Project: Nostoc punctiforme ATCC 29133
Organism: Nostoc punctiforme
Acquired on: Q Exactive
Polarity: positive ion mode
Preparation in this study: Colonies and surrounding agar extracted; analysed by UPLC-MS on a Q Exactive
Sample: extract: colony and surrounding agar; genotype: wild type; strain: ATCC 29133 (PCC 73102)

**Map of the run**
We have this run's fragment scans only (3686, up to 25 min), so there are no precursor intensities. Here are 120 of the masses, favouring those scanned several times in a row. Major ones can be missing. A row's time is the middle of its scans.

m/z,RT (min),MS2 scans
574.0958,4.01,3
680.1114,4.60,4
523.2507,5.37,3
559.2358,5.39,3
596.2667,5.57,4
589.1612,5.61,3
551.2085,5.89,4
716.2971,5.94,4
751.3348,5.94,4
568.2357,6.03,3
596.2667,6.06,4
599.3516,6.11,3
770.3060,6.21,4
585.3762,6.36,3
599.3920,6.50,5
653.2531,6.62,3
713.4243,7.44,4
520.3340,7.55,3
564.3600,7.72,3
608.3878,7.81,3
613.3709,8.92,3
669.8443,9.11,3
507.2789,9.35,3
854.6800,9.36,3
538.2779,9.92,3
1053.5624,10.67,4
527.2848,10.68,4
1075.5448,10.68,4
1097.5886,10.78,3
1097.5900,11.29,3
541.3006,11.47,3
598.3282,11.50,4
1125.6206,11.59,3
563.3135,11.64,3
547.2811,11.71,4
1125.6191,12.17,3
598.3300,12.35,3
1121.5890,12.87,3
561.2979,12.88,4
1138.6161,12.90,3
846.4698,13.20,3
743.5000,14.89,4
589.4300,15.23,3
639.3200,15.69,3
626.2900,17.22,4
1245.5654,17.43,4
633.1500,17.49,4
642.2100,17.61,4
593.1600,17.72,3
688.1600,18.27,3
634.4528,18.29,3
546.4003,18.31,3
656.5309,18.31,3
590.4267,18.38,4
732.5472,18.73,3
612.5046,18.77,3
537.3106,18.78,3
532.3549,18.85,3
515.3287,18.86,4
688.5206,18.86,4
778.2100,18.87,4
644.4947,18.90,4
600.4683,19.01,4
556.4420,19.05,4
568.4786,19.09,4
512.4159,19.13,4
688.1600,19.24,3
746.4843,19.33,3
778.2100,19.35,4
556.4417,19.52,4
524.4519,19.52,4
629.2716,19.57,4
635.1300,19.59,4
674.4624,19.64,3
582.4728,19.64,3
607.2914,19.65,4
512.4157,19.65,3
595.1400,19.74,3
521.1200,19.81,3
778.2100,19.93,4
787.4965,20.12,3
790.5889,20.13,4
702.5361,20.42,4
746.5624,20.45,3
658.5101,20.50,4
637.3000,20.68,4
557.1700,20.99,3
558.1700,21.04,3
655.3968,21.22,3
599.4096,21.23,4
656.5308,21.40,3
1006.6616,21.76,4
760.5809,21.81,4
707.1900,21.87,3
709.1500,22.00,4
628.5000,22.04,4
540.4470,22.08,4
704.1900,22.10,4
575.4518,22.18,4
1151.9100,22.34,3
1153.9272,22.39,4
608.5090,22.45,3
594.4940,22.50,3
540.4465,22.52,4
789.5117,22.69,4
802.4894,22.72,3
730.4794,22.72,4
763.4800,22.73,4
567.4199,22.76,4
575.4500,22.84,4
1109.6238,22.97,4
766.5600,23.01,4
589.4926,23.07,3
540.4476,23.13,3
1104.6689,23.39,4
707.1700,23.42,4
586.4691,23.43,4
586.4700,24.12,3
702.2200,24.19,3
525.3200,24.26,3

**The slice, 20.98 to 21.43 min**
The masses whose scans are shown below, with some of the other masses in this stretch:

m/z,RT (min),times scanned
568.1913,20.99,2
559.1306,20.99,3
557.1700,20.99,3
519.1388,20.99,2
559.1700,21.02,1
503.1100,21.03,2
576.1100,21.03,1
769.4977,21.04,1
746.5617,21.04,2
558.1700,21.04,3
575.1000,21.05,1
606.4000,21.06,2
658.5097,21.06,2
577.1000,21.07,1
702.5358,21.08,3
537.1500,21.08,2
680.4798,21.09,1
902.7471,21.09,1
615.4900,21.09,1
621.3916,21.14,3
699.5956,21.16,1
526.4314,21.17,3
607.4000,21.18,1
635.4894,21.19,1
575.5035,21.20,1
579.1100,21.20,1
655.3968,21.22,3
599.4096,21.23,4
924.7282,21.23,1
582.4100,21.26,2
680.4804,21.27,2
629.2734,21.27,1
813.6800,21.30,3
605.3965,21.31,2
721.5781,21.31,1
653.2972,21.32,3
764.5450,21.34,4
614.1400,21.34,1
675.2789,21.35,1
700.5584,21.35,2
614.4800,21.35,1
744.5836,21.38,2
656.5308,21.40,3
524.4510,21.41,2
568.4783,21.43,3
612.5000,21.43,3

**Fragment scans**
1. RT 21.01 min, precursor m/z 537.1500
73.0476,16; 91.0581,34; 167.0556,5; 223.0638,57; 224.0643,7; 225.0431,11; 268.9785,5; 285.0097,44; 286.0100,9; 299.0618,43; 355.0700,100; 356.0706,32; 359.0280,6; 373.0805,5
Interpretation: Likely siloxane background ion.

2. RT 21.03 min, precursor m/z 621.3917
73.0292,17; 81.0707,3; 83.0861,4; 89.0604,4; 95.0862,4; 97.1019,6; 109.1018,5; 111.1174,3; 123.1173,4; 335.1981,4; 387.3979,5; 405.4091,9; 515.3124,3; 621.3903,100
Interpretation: By mass alone: 123.1173 C9H15+, 111.1174 C8H15+, 109.1018 C8H13+, 97.1019 C7H13+, 95.0862 C7H11+, 89.0604 C4H9O2+, 83.0861 C6H11+, 81.0707 C6H9+, 73.0292 C3H5O2+.

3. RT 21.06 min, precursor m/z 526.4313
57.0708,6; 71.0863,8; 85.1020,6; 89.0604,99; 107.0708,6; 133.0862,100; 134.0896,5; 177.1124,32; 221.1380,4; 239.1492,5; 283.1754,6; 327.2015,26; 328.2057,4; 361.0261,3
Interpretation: C27H60NO8+; most likely C27H56O8 as [M+NH4]+. No structure assigned. Likely class: Organooxygen compounds.
Peaks: 57.0708 C4H9+; 71.0863 C5H11+; 85.1020 C6H13+; 107.0708 C4H11O3+; 239.1492 C10H23O6+; 283.1754 C12H27O7+; 327.2015 C14H31O8+ (loss of C13H29N)
Structure candidates for C27H56O8 [M+NH4]+, most likely first: CCCCCCCCCCCCCOCCOCCOCCOCCOCCOCCOCCO (19%); CCCCCCCCCCCC(C)OCCOCCOCCOCCOCCOCCOCCO (in silico) (10%); not listed (71%)

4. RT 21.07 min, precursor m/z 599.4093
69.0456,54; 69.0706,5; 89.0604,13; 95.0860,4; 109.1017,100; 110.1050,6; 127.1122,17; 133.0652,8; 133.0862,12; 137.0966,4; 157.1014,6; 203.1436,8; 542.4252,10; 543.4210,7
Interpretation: By mass alone: 157.1014 C12H13+, 109.1017 C8H13+, 89.0604 C4H9O2+, 69.0706 C5H9+, 69.0456 C3H5N2+.

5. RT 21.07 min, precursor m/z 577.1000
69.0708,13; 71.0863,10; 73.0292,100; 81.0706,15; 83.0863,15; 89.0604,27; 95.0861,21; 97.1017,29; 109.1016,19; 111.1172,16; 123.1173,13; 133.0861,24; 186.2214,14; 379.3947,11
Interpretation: Candidate ion formulas, none certain: C29H21O13+ 0.28; C17H25N2O20+ 0.23. By mass alone: 123.1173 C9H15+, 111.1172 C8H15+, 109.1016 C8H13+, 97.1017 C7H13+, 95.0861 C7H11+, 89.0604 C4H9O2+, 83.0863 C6H11+, 81.0706 C6H9+, 73.0292 C3H5O2+, 71.0863 C5H11+, 69.0708 C5H9+.

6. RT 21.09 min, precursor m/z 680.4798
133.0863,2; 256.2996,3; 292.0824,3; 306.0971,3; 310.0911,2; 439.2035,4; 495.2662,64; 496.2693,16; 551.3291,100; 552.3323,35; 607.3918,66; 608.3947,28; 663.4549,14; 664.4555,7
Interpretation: Likely Tris(2,4-di-tert-butylphenyl)phosphate, CC(C)(C)c1ccc(OP(=O)(Oc2ccc(C(C)(C)C)cc2C(C)(C)C)Oc2ccc(C(C)(C)C)cc2C(C)(C)C)c(C(C)(C)C)c1 (C42H63O4P, [M+NH4]+). Likely class: Organic phosphoric acids and derivatives.
Peaks: 439.2035 C26H32O4P+; 495.2662 C30H40O4P+ (loss of C12H27N); 551.3291 C34H48O4P+ (loss of C8H19N); 607.3918 C38H56O4P+ (loss of C4H11N); 663.4549 C42H64O4P+ (loss of NH3)
Structure candidates for C42H63O4P [M+NH4]+, most likely first: Tris(2,4-di-tert-butylphenyl)phosphate, CC(C)(C)c1ccc(OP(=O)(Oc2ccc(C(C)(C)C)cc2C(C)(C)C)Oc2ccc(C(C)(C)C)cc2C(C)(C)C)c(C(C)(C)C)c1 (79%); not listed (21%)

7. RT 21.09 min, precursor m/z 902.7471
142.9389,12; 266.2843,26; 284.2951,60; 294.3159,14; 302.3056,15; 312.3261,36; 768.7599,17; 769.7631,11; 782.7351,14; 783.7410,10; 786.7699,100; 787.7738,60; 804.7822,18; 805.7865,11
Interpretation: Unassigned.

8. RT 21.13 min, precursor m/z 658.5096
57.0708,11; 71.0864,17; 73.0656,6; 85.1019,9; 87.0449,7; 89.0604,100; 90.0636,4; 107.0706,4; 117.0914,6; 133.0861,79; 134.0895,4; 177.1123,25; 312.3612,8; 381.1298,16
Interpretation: Tentatively C13-Alcohol-10-ethoxylate, CCCCCCCCCCCCCOCCOCCOCCOCCOCCOCCOCCOCCOCCOCCO or a related isomer (C33H68O11, [M+NH4]+). Likely class: Organooxygen compounds.
Peaks: 57.0708 C4H9+; 71.0864 C5H11+; 73.0656 C4H9O+; 85.1019 C6H13+; 87.0449 C4H7O2+; 89.0604 C4H9O2+; 117.0914 C6H13O2+; 133.0861 C6H13O3+; 177.1123 C8H17O4+
Structure candidates for C33H68O11 [M+NH4]+, most likely first: C13-Alcohol-10-ethoxylate, CCCCCCCCCCCCCOCCOCCOCCOCCOCCOCCOCCOCCOCCOCCO (21%); CC(C)CCCCCCCCCCOCCOCCOCCOCCOCCOCCOCCOCCOCCOCCO (4%); not listed (75%)

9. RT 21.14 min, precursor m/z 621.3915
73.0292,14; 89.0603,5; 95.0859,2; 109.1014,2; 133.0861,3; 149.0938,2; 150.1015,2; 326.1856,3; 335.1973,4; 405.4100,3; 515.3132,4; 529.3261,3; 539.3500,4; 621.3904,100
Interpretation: By mass alone: 109.1014 C8H13+, 95.0859 C7H11+, 89.0603 C4H9O2+, 73.0292 C3H5O2+.

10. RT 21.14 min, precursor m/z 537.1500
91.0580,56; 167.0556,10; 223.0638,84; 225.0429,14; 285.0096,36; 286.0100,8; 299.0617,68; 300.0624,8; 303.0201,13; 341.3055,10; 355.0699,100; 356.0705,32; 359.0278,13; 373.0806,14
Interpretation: Likely siloxane background ion.

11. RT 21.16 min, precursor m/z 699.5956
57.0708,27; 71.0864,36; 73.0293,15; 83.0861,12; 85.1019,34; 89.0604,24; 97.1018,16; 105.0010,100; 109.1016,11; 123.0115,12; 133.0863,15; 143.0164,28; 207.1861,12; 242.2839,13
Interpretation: By mass alone: 109.1016 C8H13+, 97.1018 C7H13+, 89.0604 C4H9O2+, 85.1019 C6H13+, 83.0861 C6H11+, 73.0293 C3H5O2+, 71.0864 C5H11+, 57.0708 C4H9+.

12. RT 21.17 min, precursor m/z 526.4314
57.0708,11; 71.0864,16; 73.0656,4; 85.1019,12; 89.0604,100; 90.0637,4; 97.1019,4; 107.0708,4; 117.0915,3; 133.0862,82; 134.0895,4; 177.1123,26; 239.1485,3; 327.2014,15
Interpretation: Tentatively CCCCCCCCCCCCCOCCOCCOCCOCCOCCOCCOCCO or a related isomer (C27H56O8, [M+NH4]+). Likely class: Organooxygen compounds.
Peaks: 57.0708 C4H9+; 71.0864 C5H11+; 73.0656 C4H9O+; 85.1019 C6H13+; 327.2014 C14H31O8+ (loss of C13H29N)
Structure candidates for C27H56O8 [M+NH4]+, most likely first: CCCCCCCCCCCCCOCCOCCOCCOCCOCCOCCOCCO (40%); CC(C)CCCCCCCCCCOCCOCCOCCOCCOCCOCCOCCO (4%); not listed (56%)

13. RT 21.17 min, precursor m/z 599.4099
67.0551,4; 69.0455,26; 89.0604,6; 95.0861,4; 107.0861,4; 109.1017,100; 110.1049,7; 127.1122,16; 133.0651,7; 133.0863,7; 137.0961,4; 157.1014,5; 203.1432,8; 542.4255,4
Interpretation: Candidate ion formulas, none certain: C40H55O4+ 0.52. Top candidate: [M+H]+ of C40H54O4. Assuming C40H55O4+: assigned ions: 203.1432 C14H19O+, 157.1014 C12H13+, 137.0961 C9H13O+, 133.0651 C9H9O+, 127.1122 C8H15O+, 109.1017 C8H13+, 107.0861 C8H11+, 95.0861 C7H11+, 67.0551 C5H7+.

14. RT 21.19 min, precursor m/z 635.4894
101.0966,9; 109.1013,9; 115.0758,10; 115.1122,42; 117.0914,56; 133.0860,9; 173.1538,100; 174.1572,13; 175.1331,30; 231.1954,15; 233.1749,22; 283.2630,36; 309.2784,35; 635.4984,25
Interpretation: By mass alone: 109.1013 C8H13+, 101.0966 C6H13O+.

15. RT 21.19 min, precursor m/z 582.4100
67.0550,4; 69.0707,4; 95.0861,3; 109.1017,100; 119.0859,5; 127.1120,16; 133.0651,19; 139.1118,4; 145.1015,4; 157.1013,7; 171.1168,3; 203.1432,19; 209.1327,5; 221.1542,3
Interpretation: By mass alone: 157.1013 C12H13+, 109.1017 C8H13+.

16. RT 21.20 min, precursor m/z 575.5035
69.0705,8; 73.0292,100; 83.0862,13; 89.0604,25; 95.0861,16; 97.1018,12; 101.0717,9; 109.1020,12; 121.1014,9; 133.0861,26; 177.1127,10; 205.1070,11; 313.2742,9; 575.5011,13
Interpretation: Ion formula probably C37H67O4+.
Peaks: 69.0705 C5H9+; 73.0292 C3H5O2+; 83.0862 C6H11+; 95.0861 C7H11+; 97.1018 C7H13+; 109.1020 C8H13+; 121.1014 C9H13+; 313.2742 C19H37O3+; 575.5011 C37H67O4+ (precursor)

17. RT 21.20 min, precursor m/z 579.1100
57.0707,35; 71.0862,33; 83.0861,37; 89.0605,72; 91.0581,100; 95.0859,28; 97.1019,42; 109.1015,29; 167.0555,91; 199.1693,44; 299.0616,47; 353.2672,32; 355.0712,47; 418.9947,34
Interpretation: By mass alone: 109.1015 C8H13+, 97.1019 C7H13+, 95.0859 C7H11+, 89.0605 C4H9O2+, 83.0861 C6H11+, 71.0862 C5H11+, 57.0707 C4H9+.

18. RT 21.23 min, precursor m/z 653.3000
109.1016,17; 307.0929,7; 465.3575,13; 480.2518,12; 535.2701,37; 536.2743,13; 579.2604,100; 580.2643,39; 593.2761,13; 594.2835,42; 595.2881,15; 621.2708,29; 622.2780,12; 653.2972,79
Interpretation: C37H41N4O7+; most likely C37H40N4O7 as [M+H]+. No structure assigned.
Peaks: 109.1016 C8H13+; 307.0929 C14H15N2O6+; 480.2518 C27H34N3O5+ (loss of C10H7NO2); 579.2604 C34H35N4O5+ (loss of C3H6O2); 593.2761 C35H37N4O5+ (loss of C2H4O2); 594.2835 C35H38N4O5+•; 621.2708 C36H37N4O6+ (loss of CH4O); 653.2972 C37H41N4O7+ (precursor)
Structure candidates for C37H40N4O7 [M+H]+, most likely first: C=Cc1c2[nH]c(c1C)C=C1N=C(C(=C(O)C(=O)OC)C3=NC(=CC4=NC(=C2)C(C)=C4CC)C(C)=C3C(=O)OC)C(CCC(=O)OC)C1C (11%); not listed (89%)

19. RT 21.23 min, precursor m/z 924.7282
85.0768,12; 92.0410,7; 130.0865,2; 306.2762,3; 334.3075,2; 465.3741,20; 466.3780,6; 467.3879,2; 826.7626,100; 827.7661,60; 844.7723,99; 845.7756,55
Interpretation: Losses from the precursor: SO3 to 844.7723. By mass alone: 85.0768 C4H9N2+.

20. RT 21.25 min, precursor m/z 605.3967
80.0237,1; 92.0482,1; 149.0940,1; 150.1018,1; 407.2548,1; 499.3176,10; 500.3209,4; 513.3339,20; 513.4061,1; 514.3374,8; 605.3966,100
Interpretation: The ion is C40H54NaO3+. This ion alone may not settle the call.

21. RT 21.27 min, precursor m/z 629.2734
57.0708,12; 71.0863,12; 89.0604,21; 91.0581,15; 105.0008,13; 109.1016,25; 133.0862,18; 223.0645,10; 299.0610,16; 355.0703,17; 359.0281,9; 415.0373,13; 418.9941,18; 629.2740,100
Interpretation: By mass alone: 109.1016 C8H13+, 89.0604 C4H9O2+, 71.0863 C5H11+, 57.0708 C4H9+.

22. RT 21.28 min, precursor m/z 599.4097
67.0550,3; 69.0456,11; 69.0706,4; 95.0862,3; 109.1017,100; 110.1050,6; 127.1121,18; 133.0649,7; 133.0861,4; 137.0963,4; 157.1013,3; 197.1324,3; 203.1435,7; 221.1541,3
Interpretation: Candidate ion formulas, none certain: C40H55O4+ 0.63. Top candidate: [M+H]+ of C40H54O4. Assuming C40H55O4+: assigned product ions: 203.1435 C14H19O+, 133.0649 C9H9O+, 127.1121 C8H15O+, 109.1017 C8H13+.

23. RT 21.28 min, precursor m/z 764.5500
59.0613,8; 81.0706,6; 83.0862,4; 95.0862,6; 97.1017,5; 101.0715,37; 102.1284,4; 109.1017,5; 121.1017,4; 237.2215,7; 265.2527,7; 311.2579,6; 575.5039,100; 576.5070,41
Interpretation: By mass alone: 101.0715 C4H9N2O+, 95.0862 C7H11+, 81.0706 C6H9+, 59.0613 C2H7N2+.

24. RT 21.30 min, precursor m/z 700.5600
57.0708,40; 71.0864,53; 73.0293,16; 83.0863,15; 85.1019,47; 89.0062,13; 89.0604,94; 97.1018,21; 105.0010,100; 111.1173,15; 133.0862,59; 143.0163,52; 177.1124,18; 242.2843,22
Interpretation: The ion is C36H78NO11+. Likely class: Organooxygen compounds.
Peaks: 57.0708 C4H9+; 71.0864 C5H11+; 73.0293 C3H5O2+; 83.0863 C6H11+; 85.1019 C6H13+; 89.0604 C4H9O2+; 97.1018 C7H13+; 111.1173 C8H15+; 133.0862 C6H13O3+; 177.1124 C8H17O4+; 242.2843 C16H36N+

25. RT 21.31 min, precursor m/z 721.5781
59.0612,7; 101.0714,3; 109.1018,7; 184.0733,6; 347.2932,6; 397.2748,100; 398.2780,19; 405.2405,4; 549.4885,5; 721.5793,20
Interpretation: By mass alone: 109.1018 C8H13+, 59.0612 C2H7N2+.

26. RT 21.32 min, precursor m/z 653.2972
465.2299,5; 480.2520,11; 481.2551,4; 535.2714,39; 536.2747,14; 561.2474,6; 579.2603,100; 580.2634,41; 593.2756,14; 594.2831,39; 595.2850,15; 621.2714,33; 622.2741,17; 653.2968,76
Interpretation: C37H41N4O7+; most likely C37H40N4O7 as [M+H]+. No structure assigned.
Peaks: 480.2520 C27H34N3O5+ (loss of C10H7NO2); 579.2603 C34H35N4O5+ (loss of C3H6O2); 593.2756 C35H37N4O5+ (loss of C2H4O2); 621.2714 C36H37N4O6+ (loss of CH4O); 653.2968 C37H41N4O7+ (precursor)
Structure candidates for C37H40N4O7 [M+H]+, most likely first: C=Cc1c2[nH]c(c1C)C=C1N=C(C(=C(O)C(=O)OC)C3=NC(=CC4=NC(=C2)C(C)=C4CC)C(C)=C3C(=O)OC)C(CCC(=O)OC)C1C (11%); not listed (89%)

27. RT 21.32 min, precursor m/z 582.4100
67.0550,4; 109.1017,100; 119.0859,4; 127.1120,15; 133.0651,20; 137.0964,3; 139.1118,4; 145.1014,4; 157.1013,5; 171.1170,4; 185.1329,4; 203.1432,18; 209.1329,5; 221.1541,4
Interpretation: By mass alone: 157.1013 C12H13+, 109.1017 C8H13+.

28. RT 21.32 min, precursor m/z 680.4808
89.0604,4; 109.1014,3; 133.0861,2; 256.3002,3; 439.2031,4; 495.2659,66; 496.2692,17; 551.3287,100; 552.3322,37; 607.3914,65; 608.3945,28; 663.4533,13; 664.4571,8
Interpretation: Likely Tris(2,4-di-tert-butylphenyl)phosphate, CC(C)(C)c1ccc(OP(=O)(Oc2ccc(C(C)(C)C)cc2C(C)(C)C)Oc2ccc(C(C)(C)C)cc2C(C)(C)C)c(C(C)(C)C)c1 (C42H63O4P, [M+NH4]+).
Peaks: 439.2031 C26H32O4P+; 495.2659 C30H40O4P+ (loss of C12H27N); 551.3287 C34H48O4P+ (loss of C8H19N); 607.3914 C38H56O4P+ (loss of C4H11N); 663.4533 C42H64O4P+ (loss of NH3)
Structure candidates for C42H63O4P [M+NH4]+, most likely first: Tris(2,4-di-tert-butylphenyl)phosphate, CC(C)(C)c1ccc(OP(=O)(Oc2ccc(C(C)(C)C)cc2C(C)(C)C)Oc2ccc(C(C)(C)C)cc2C(C)(C)C)c(C(C)(C)C)c1 (80%); not listed (20%)

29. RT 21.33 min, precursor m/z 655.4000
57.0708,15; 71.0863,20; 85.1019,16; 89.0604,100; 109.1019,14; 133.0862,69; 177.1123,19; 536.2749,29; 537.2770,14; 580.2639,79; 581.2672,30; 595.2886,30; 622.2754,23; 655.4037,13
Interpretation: By mass alone: 109.1019 C8H13+, 89.0604 C4H9O2+, 85.1019 C6H13+, 71.0863 C5H11+, 57.0708 C4H9+.

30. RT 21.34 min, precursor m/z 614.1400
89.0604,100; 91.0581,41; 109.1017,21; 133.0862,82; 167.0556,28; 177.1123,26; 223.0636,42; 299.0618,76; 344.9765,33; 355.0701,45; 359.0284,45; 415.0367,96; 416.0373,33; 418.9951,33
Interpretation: By mass alone: 109.1017 C8H13+, 89.0604 C4H9O2+.

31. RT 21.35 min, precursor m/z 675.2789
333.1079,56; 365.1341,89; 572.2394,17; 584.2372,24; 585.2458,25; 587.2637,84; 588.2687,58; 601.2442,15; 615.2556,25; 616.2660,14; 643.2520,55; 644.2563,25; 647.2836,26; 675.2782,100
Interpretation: C37H40N4NaO7+; most likely C37H40N4O7 as [M+Na]+. No structure assigned. This ion alone may not settle the call.
Peaks: 333.1079 C14H18N2NaO6+; 584.2372 C31H35N3NaO7+ (loss of C6H5N); 585.2458 C31H36N3NaO7+•; 587.2637 C34H36N4NaO4+ (loss of C3H4O3); 616.2660 C35H37N4NaO5+•; 647.2836 C36H40N4NaO6+ (loss of CO); 675.2782 C37H40N4NaO7+ (precursor)

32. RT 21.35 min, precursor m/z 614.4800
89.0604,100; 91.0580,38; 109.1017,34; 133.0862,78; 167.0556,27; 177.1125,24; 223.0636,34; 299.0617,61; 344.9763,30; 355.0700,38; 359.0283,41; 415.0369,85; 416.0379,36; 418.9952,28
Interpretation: By mass alone: 109.1017 C8H13+, 89.0604 C4H9O2+.

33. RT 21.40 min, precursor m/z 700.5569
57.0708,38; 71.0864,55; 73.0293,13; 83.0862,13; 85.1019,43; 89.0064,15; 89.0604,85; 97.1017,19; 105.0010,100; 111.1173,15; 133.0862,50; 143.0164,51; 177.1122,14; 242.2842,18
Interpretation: The ion is C36H78NO11+.
Peaks: 57.0708 C4H9+; 71.0864 C5H11+; 73.0293 C3H5O2+; 83.0862 C6H11+; 85.1019 C6H13+; 89.0604 C4H9O2+; 97.1017 C7H13+; 111.1173 C8H15+; 133.0862 C6H13O3+; 177.1122 C8H17O4+; 242.2842 C16H36N+

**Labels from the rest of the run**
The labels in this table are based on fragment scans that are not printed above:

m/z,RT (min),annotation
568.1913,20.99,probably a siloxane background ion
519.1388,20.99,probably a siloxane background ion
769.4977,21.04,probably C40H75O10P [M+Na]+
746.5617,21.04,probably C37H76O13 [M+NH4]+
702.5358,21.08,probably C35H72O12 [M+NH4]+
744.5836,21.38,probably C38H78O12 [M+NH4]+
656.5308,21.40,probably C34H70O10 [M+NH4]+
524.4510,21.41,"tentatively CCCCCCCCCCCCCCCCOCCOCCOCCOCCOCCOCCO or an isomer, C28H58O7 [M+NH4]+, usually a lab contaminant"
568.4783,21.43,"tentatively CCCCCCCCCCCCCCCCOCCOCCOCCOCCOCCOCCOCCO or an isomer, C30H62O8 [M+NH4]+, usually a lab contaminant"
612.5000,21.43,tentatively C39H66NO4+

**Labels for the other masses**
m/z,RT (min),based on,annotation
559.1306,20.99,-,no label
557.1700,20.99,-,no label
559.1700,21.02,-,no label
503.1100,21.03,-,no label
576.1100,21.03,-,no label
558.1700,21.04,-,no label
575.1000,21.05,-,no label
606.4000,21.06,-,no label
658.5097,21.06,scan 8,"tentatively C13-Alcohol-10-ethoxylate or an isomer, C33H68O11 [M+NH4]+, usually a lab contaminant"
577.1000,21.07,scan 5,no label
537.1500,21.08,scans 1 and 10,probably a siloxane background ion
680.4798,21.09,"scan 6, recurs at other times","likely Tris(2,4-di-tert-butylphenyl)phosphate, C42H63O4P [M+NH4]+, usually a lab contaminant (perhaps background, or a peak's tail)"
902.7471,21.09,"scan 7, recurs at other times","no label (perhaps background, or a peak's tail)"
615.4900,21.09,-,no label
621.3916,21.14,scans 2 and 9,no label
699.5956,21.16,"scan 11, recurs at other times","no label (perhaps background, or a peak's tail)"
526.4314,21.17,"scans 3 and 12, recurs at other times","tentatively CCCCCCCCCCCCCOCCOCCOCCOCCOCCOCCOCCO or an isomer, C27H56O8 [M+NH4]+, usually a lab contaminant (perhaps background, or a peak's tail)"
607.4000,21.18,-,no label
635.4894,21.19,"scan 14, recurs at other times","no label (perhaps background, or a peak's tail)"
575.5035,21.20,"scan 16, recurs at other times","tentatively C37H67O4+ (perhaps background, or a peak's tail)"
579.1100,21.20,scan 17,no label
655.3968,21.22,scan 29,no label
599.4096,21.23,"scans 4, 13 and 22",no label
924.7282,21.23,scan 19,no label
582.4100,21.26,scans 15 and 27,no label
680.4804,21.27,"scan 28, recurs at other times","likely Tris(2,4-di-tert-butylphenyl)phosphate, C42H63O4P [M+NH4]+, usually a lab contaminant (perhaps background, or a peak's tail)"
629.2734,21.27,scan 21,no label
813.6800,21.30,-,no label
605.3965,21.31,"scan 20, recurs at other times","probably C40H54NaO3+ (perhaps background, or a peak's tail)"
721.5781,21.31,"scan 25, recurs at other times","no label (perhaps background, or a peak's tail)"
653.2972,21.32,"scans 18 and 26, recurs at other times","probably C37H40N4O7 [M+H]+ (perhaps background, or a peak's tail)"
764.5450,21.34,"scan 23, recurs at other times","no label (perhaps background, or a peak's tail)"
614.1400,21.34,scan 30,no label
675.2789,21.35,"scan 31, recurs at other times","probably C37H40N4O7 [M+Na]+ (perhaps background, or a peak's tail)"
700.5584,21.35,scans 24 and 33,C36H78NO11+
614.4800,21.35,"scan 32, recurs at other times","no label (perhaps background, or a peak's tail)"